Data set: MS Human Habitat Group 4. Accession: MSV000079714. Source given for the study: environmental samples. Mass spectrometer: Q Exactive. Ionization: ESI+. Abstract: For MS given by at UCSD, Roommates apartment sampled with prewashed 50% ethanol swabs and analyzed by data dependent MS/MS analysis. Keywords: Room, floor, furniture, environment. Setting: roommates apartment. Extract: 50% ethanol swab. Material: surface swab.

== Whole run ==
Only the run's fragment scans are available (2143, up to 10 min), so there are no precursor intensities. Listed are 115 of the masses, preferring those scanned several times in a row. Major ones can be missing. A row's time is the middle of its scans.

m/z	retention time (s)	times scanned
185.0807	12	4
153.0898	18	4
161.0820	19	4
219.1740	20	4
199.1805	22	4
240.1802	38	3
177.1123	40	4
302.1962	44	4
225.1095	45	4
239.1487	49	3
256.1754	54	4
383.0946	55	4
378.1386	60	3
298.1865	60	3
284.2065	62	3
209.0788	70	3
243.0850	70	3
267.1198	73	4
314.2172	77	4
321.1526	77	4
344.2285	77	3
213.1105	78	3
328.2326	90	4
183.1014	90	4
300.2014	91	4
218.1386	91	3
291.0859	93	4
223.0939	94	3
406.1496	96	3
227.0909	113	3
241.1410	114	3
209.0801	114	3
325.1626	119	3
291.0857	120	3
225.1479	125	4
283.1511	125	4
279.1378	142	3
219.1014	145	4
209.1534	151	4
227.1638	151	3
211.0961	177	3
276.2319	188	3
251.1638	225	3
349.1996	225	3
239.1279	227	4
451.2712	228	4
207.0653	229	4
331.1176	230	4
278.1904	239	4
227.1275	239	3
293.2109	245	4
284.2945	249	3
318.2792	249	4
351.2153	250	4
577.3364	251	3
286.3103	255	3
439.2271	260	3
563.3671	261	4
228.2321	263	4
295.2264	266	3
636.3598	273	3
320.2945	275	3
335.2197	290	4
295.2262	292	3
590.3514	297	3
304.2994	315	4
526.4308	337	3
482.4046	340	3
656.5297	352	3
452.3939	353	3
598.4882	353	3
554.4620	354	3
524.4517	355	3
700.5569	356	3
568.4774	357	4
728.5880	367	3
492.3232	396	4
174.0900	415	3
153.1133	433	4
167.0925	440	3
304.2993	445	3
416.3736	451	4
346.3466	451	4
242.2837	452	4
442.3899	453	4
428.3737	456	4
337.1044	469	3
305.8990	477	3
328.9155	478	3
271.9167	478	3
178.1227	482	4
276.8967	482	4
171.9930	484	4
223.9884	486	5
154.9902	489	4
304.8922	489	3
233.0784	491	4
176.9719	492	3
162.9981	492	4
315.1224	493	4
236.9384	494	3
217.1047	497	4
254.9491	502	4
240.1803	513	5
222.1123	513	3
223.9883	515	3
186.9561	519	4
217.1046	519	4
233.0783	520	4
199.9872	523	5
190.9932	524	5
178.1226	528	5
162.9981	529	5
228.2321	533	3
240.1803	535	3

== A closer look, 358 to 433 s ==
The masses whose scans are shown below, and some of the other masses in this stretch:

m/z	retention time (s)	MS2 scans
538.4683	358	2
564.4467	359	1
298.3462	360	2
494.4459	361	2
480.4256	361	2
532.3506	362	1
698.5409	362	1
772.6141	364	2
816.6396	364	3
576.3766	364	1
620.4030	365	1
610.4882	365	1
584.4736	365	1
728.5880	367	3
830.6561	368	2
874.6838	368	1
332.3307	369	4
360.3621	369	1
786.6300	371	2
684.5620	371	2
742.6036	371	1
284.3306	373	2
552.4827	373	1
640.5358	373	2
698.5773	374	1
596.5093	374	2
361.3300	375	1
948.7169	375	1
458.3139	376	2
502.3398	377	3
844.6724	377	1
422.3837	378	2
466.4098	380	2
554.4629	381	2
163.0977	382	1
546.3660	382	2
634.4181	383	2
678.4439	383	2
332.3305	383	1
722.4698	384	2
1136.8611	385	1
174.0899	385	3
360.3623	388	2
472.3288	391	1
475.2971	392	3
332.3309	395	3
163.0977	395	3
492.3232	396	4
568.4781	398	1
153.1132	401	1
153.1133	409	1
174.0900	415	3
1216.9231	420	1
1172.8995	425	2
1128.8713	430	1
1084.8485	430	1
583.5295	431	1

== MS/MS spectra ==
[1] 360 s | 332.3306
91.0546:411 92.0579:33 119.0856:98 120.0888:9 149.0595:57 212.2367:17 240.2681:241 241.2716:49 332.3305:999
The ion is C23H42N+. Confidence 1.00.

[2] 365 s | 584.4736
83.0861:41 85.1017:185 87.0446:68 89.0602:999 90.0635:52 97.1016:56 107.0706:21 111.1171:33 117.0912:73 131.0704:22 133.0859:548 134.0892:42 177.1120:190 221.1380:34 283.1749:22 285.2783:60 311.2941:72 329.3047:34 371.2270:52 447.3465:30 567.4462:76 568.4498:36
The ion is C30H66NO9+. Confidence 1.00.

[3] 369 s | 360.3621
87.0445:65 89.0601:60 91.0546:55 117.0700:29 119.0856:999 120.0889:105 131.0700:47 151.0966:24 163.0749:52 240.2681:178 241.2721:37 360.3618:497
Peaks explained: 240.2681 C16H34N+, 119.0856 C9H11+, 91.0546 C7H7+. The ion is C25H46N+. Confidence 0.99. Likely class: Benzene and substituted derivatives.

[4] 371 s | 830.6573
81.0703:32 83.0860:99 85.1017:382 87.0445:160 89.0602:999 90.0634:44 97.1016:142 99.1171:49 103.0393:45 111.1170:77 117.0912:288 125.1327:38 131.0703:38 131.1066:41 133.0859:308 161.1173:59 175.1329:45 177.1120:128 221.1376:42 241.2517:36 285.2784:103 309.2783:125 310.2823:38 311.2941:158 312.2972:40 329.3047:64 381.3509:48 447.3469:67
C43H92NO13+; most likely C43H88O13 as [M+NH4]+. No structure assigned. Confidence 0.93.

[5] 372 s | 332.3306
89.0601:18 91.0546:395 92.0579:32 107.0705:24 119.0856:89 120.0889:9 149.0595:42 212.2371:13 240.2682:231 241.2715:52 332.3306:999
The ion is C23H42N+. Confidence 1.00.

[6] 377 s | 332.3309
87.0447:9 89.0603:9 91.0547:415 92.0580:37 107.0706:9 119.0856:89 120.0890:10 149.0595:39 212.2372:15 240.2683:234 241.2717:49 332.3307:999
Assigned ions: 240.2683 C16H34N+, 91.0547 C7H7+. The ion is C23H42N+. Confidence 1.00. Likely class: Benzene and substituted derivatives.

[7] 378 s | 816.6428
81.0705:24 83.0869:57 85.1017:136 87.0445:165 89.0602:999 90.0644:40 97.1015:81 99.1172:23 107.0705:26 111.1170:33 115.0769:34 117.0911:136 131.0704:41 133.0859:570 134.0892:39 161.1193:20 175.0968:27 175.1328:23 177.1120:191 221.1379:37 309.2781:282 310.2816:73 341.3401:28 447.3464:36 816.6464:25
Fragment formulas: 309.2781 C20H37O2+, 177.1120 C8H17O4+, 89.0602 C4H9O2+. C42H90NO13+; most likely C42H86O13 as [M+NH4]+. No structure assigned. Confidence 0.95. Likely class: Organooxygen compounds.

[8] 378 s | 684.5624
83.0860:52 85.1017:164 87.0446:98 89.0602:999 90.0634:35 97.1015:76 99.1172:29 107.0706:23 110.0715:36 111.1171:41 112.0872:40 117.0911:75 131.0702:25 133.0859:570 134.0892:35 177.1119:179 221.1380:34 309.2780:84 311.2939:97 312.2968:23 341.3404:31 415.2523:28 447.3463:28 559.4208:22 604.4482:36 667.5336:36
Fragments: 117.0911 C6H13O2+, 111.1171 C8H15+, 97.1015 C7H13+, 87.0446 C4H7O2+, 85.1017 C6H13+, 83.0860 C6H11+. Level 3: related to the [M+NH4]+ ion of Polidocanol, CCCCCCCCCCCCOCCOCCOCCOCCOCCOCCOCCOCCOCCO, with +C6H12 (+84.0939 Da). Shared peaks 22, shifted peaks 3. Formula C36H74O10, [M+NH4]+. The scaffold is a hypothesis.

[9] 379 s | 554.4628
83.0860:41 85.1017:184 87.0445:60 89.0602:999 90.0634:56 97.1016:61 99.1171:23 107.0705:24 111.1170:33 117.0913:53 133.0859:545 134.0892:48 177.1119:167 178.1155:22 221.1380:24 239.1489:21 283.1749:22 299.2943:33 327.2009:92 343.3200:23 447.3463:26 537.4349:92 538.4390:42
Assigned product ions: 537.4349 C29H61O8+, 327.2009 C14H31O8+, 117.0913 C6H13O2+, 97.1016 C7H13+, 87.0445 C4H7O2+, 85.1017 C6H13+. Level 3: related to the [M+NH4]+ ion of Polidocanol, CCCCCCCCCCCCOCCOCCOCCOCCOCCOCCOCCOCCOCCO, with -CH2O2 (-46.0055 Da). (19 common, 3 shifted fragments) That gives C29H60O8 ([M+NH4]+). The scaffold is a hypothesis.

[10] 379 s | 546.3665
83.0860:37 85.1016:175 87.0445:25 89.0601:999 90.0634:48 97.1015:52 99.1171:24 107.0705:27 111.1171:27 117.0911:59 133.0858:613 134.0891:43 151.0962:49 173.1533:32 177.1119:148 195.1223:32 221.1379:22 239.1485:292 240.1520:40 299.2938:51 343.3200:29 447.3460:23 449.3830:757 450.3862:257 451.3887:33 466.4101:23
Assigned ions: 449.3830 C25H53O6+, 89.0601 C4H9O2+. C25H56NO9S+; most likely C25H52O9S as [M+NH4]+. No structure assigned. Confidence 0.93.
Ranked candidates for C25H52O9S [M+NH4]+:
- CCCCCCCCCCCCCCCOCCOCCOCCOCCOCCOS(=O)(=O)O: 0.47
- something else: 0.53

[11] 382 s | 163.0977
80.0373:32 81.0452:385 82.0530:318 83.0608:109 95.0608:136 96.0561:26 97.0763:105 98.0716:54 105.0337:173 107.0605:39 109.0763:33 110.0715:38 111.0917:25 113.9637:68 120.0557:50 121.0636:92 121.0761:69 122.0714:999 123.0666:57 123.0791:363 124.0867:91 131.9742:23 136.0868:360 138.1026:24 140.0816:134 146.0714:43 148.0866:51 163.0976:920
Peaks explained: 136.0868 C7H10N3+, 122.0714 C6H8N3+, 95.0608 C5H7N2+, 81.0452 C4H5N2+. The ion is C8H11N4+. Confidence 1.00.

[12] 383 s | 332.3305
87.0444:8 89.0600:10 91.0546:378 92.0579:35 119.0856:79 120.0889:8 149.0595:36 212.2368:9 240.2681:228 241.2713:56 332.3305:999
The ion is C23H42N+. Confidence 1.00.

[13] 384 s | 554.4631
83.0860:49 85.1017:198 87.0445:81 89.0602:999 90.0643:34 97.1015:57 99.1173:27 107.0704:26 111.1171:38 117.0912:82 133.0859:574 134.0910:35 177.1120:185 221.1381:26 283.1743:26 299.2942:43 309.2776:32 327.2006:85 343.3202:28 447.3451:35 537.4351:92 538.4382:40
Level 3: related to the [M+NH4]+ ion of Polidocanol, CCCCCCCCCCCCOCCOCCOCCOCCOCCOCCOCCOCCOCCO, with -CH2O2 (-46.0055 Da). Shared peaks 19, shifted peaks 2. Likely C29H60O8, observed as [M+NH4]+. The formula is firmer than the structure.

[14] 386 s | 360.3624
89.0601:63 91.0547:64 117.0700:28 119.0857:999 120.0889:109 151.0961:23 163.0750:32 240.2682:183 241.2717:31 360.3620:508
Assigned product ions: 240.2682 C16H34N+, 119.0857 C9H11+. The ion is C25H46N+. Confidence 0.99.

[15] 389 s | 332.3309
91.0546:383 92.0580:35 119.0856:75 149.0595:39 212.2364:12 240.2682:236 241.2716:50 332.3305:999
The ion is C23H42N+. Confidence 1.00.

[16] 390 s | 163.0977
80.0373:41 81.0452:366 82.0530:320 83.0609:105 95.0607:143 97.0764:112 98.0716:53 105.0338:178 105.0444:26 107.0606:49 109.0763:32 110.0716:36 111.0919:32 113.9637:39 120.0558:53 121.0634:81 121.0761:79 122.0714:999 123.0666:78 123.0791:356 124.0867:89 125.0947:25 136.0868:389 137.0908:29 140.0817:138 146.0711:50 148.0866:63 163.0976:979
Assigned ions: 136.0868 C7H10N3+, 122.0714 C6H8N3+, 81.0452 C4H5N2+. The ion is C8H11N4+. Confidence 1.00.

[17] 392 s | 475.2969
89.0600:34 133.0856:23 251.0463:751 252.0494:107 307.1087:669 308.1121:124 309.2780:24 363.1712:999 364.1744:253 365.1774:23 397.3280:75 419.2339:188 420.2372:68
C28H44O4P+; most likely C28H43O4P as [M+H]+. No structure assigned. Confidence 0.90.

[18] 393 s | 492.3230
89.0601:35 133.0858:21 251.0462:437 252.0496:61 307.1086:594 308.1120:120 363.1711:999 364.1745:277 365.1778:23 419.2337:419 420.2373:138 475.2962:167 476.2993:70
Elutes with scan 17, and the two masses fit one molecule, C28H43O4P, as [M+H]+ there and [M+NH4]+ here. Precursor loses NH3 to 475.2962. Tentatively bis(2,4-ditert-butylphenyl) hydrogen phosphate, CC(C)(C)c1ccc(OP(=O)(O)Oc2ccc(C(C)(C)C)cc2C(C)(C)C)c(C(C)(C)C)c1 (C28H43O4P, [M+NH4]+). Confidence 0.64.
Ranked candidates for C28H43O4P [M+NH4]+:
- bis(2,4-ditert-butylphenyl) hydrogen phosphate, CC(C)(C)c1ccc(OP(=O)(O)Oc2ccc(C(C)(C)C)cc2C(C)(C)C)c(C(C)(C)C)c1: 0.64
- bis(2,6-ditert-butylphenyl) hydrogen phosphate, CC(C)(C)c1cccc(C(C)(C)C)c1OP(=O)(O)Oc1c(C(C)(C)C)cccc1C(C)(C)C: 0.04
- bis(3,5-ditert-butylphenyl) hydrogen phosphate, CC(C)(C)c1cc(OP(=O)(O)Oc2cc(C(C)(C)C)cc(C(C)(C)C)c2)cc(C(C)(C)C)c1: 0.03
- something else: 0.29

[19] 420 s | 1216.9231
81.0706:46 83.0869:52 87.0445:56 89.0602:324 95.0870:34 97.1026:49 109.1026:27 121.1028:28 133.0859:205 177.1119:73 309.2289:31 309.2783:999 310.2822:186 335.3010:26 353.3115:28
Fragments with one fitting formula: 89.0602 C4H9O2+, 87.0445 C4H7O2+. Possible markers: 89.0602 (polyethylene glycol unit).

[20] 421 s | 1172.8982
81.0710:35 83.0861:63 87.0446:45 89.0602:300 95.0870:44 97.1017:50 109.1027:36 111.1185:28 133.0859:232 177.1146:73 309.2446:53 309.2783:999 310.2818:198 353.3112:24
Fragments with one fitting formula: 89.0602 C4H9O2+, 83.0861 C6H11+. Possible markers: 89.0602 (polyethylene glycol unit).

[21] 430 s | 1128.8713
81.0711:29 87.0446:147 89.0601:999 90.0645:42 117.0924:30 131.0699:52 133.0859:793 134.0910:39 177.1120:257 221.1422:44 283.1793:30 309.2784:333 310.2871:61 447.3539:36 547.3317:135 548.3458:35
Fragments with one fitting formula: 89.0601 C4H9O2+, 87.0446 C4H7O2+. Possible markers: 89.0601 (polyethylene glycol unit).

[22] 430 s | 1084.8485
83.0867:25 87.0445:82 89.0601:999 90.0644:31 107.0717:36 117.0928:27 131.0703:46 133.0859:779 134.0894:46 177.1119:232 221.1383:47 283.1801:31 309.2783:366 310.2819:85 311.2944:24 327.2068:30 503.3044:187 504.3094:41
Fragments with one fitting formula: 89.0601 C4H9O2+, 87.0445 C4H7O2+. Possible markers: 89.0601 (polyethylene glycol unit).

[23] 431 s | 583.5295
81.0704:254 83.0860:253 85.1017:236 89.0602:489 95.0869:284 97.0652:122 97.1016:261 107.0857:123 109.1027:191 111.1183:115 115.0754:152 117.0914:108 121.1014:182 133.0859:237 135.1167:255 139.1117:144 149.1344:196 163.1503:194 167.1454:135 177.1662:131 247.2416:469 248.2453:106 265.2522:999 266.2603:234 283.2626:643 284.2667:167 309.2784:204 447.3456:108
C36H71O5+; most likely C36H70O5 as [M+H]+. No structure assigned. This scan alone may not settle the call. Confidence 0.83.
Ranked candidates for C36H70O5 [M+H]+:
- 12-(12-hydroxyoctadecanoyloxy)octadecanoic acid, CCCCCCC(O)CCCCCCCCCCC(=O)OC(CCCCCC)CCCCCCCCCCC(=O)O: 0.17
- 12-(7-hydroxyoctadecanoyloxy)octadecanoic acid, CCCCCCCCCCCC(O)CCCCCC(=O)OC(CCCCCC)CCCCCCCCCCC(=O)O: 0.04
- 8-hydroxyoctadecanoyl 8-hydroxyoctadecanoate, CCCCCCCCCCC(O)CCCCCCC(=O)OC(=O)CCCCCCC(O)CCCCCCCCCC: 0.03
- 12-hydroxyoctadecanoyl 12-hydroxyoctadecanoate, CCCCCCC(O)CCCCCCCCCCC(=O)OC(=O)CCCCCCCCCCC(O)CCCCCC: 0.03
- 4-hydroxyoctadecanoyl 4-hydroxyoctadecanoate, CCCCCCCCCCCCCCC(O)CCC(=O)OC(=O)CCC(O)CCCCCCCCCCCCCC: 0.03
- something else: 0.70

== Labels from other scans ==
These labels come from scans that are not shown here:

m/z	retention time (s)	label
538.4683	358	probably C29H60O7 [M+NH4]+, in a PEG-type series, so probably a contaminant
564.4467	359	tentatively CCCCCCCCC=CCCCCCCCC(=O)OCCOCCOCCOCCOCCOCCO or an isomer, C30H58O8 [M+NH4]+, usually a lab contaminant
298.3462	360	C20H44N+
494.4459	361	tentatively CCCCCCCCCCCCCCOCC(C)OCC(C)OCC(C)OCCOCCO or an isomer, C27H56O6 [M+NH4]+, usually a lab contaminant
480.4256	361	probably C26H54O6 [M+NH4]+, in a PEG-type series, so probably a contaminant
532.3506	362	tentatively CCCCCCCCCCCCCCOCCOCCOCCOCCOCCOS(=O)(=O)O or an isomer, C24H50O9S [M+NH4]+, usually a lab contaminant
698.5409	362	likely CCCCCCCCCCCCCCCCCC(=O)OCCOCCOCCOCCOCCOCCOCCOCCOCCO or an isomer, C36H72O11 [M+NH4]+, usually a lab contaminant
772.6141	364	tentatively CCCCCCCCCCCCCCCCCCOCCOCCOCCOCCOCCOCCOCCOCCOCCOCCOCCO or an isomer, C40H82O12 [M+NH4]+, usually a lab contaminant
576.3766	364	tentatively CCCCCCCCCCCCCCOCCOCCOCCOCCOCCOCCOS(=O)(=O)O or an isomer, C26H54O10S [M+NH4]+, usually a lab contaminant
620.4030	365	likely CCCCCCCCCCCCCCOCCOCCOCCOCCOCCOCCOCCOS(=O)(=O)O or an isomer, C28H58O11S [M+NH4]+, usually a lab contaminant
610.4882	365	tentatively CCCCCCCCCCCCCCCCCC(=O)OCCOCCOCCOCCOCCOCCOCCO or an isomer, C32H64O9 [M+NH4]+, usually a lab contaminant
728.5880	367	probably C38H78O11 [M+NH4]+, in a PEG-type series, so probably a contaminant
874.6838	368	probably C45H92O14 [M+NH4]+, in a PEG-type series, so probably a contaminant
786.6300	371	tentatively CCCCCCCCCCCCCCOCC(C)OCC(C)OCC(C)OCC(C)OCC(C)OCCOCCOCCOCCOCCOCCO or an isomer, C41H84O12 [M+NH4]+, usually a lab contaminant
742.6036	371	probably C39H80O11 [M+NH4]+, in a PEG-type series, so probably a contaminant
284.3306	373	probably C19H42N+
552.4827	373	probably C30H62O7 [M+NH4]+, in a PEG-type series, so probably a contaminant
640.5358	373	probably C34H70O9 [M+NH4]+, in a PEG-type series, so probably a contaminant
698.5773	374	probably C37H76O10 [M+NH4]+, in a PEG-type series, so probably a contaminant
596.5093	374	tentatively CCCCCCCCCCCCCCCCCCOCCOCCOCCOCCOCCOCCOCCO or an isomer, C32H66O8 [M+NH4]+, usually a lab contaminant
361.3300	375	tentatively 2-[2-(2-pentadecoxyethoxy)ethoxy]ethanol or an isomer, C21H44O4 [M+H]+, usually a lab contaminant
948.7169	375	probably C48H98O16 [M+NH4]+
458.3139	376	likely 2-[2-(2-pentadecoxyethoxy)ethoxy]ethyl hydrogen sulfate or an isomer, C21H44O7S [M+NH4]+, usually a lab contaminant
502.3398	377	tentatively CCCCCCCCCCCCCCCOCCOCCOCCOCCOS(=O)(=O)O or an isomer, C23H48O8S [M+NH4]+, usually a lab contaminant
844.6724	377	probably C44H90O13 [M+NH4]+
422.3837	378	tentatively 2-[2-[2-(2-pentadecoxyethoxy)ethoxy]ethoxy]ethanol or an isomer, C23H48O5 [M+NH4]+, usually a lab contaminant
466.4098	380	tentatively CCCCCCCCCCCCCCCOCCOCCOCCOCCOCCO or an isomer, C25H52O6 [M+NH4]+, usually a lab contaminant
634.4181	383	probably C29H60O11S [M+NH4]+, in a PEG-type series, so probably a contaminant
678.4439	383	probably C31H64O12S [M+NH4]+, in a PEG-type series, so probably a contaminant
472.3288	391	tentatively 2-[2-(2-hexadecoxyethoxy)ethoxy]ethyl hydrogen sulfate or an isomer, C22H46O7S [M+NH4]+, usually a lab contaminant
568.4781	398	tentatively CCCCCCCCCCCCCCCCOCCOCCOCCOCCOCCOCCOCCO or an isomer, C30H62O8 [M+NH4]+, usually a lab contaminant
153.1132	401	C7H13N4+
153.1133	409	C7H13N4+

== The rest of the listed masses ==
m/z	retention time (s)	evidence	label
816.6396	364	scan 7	probably C42H86O13 [M+NH4]+, in a PEG-type series, so probably a contaminant
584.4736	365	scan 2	C30H66NO9+, in a PEG-type series, so probably a contaminant
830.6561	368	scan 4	probably C43H88O13 [M+NH4]+, in a PEG-type series, so probably a contaminant
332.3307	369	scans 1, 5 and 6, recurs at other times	C23H42N+ (perhaps background, or a peak's tail)
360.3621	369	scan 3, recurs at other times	C25H46N+ (perhaps background, or a peak's tail)
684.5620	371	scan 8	probably C36H74O10 [M+NH4]+, in a PEG-type series, so probably a contaminant
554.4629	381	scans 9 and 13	probably C29H60O8 [M+NH4]+, in a PEG-type series, so probably a contaminant
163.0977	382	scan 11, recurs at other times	C8H11N4+ (perhaps background, or a peak's tail)
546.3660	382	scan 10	probably C25H52O9S [M+NH4]+, in a PEG-type series, so probably a contaminant
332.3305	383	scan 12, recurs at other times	C23H42N+ (perhaps background, or a peak's tail)
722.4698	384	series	probably a PEG-type polymer or detergent, one of a series 44.026 Da apart in neutral mass
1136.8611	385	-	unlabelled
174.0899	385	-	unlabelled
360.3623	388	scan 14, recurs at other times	C25H46N+ (perhaps background, or a peak's tail)
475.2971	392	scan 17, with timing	probably [M+H]+ of the molecule that gives 492.3232 (C28H43O4P), usually a lab contaminant
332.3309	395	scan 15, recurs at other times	C23H42N+ (perhaps background, or a peak's tail)
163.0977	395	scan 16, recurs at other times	C8H11N4+ (perhaps background, or a peak's tail)
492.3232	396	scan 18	tentatively bis(2,4-ditert-butylphenyl) hydrogen phosphate, C28H43O4P [M+NH4]+, usually a lab contaminant
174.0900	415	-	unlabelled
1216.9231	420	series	probably a PEG-type polymer or detergent, one of a series 44.026 Da apart in neutral mass
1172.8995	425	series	probably a PEG-type polymer or detergent, one of a series 44.026 Da apart in neutral mass
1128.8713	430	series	probably a PEG-type polymer or detergent, one of a series 44.026 Da apart in neutral mass
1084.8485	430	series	probably a PEG-type polymer or detergent, one of a series 44.026 Da apart in neutral mass
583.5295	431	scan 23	probably C36H70O5 [M+H]+

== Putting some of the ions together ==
- At 396 s, 2 masses probably come from one molecule, tentatively bis(2,4-ditert-butylphenyl) hydrogen phosphate (C28H43O4P), usually a lab contaminant: 492.3232 [M+NH4]+ and 475.2971 [M+H]+.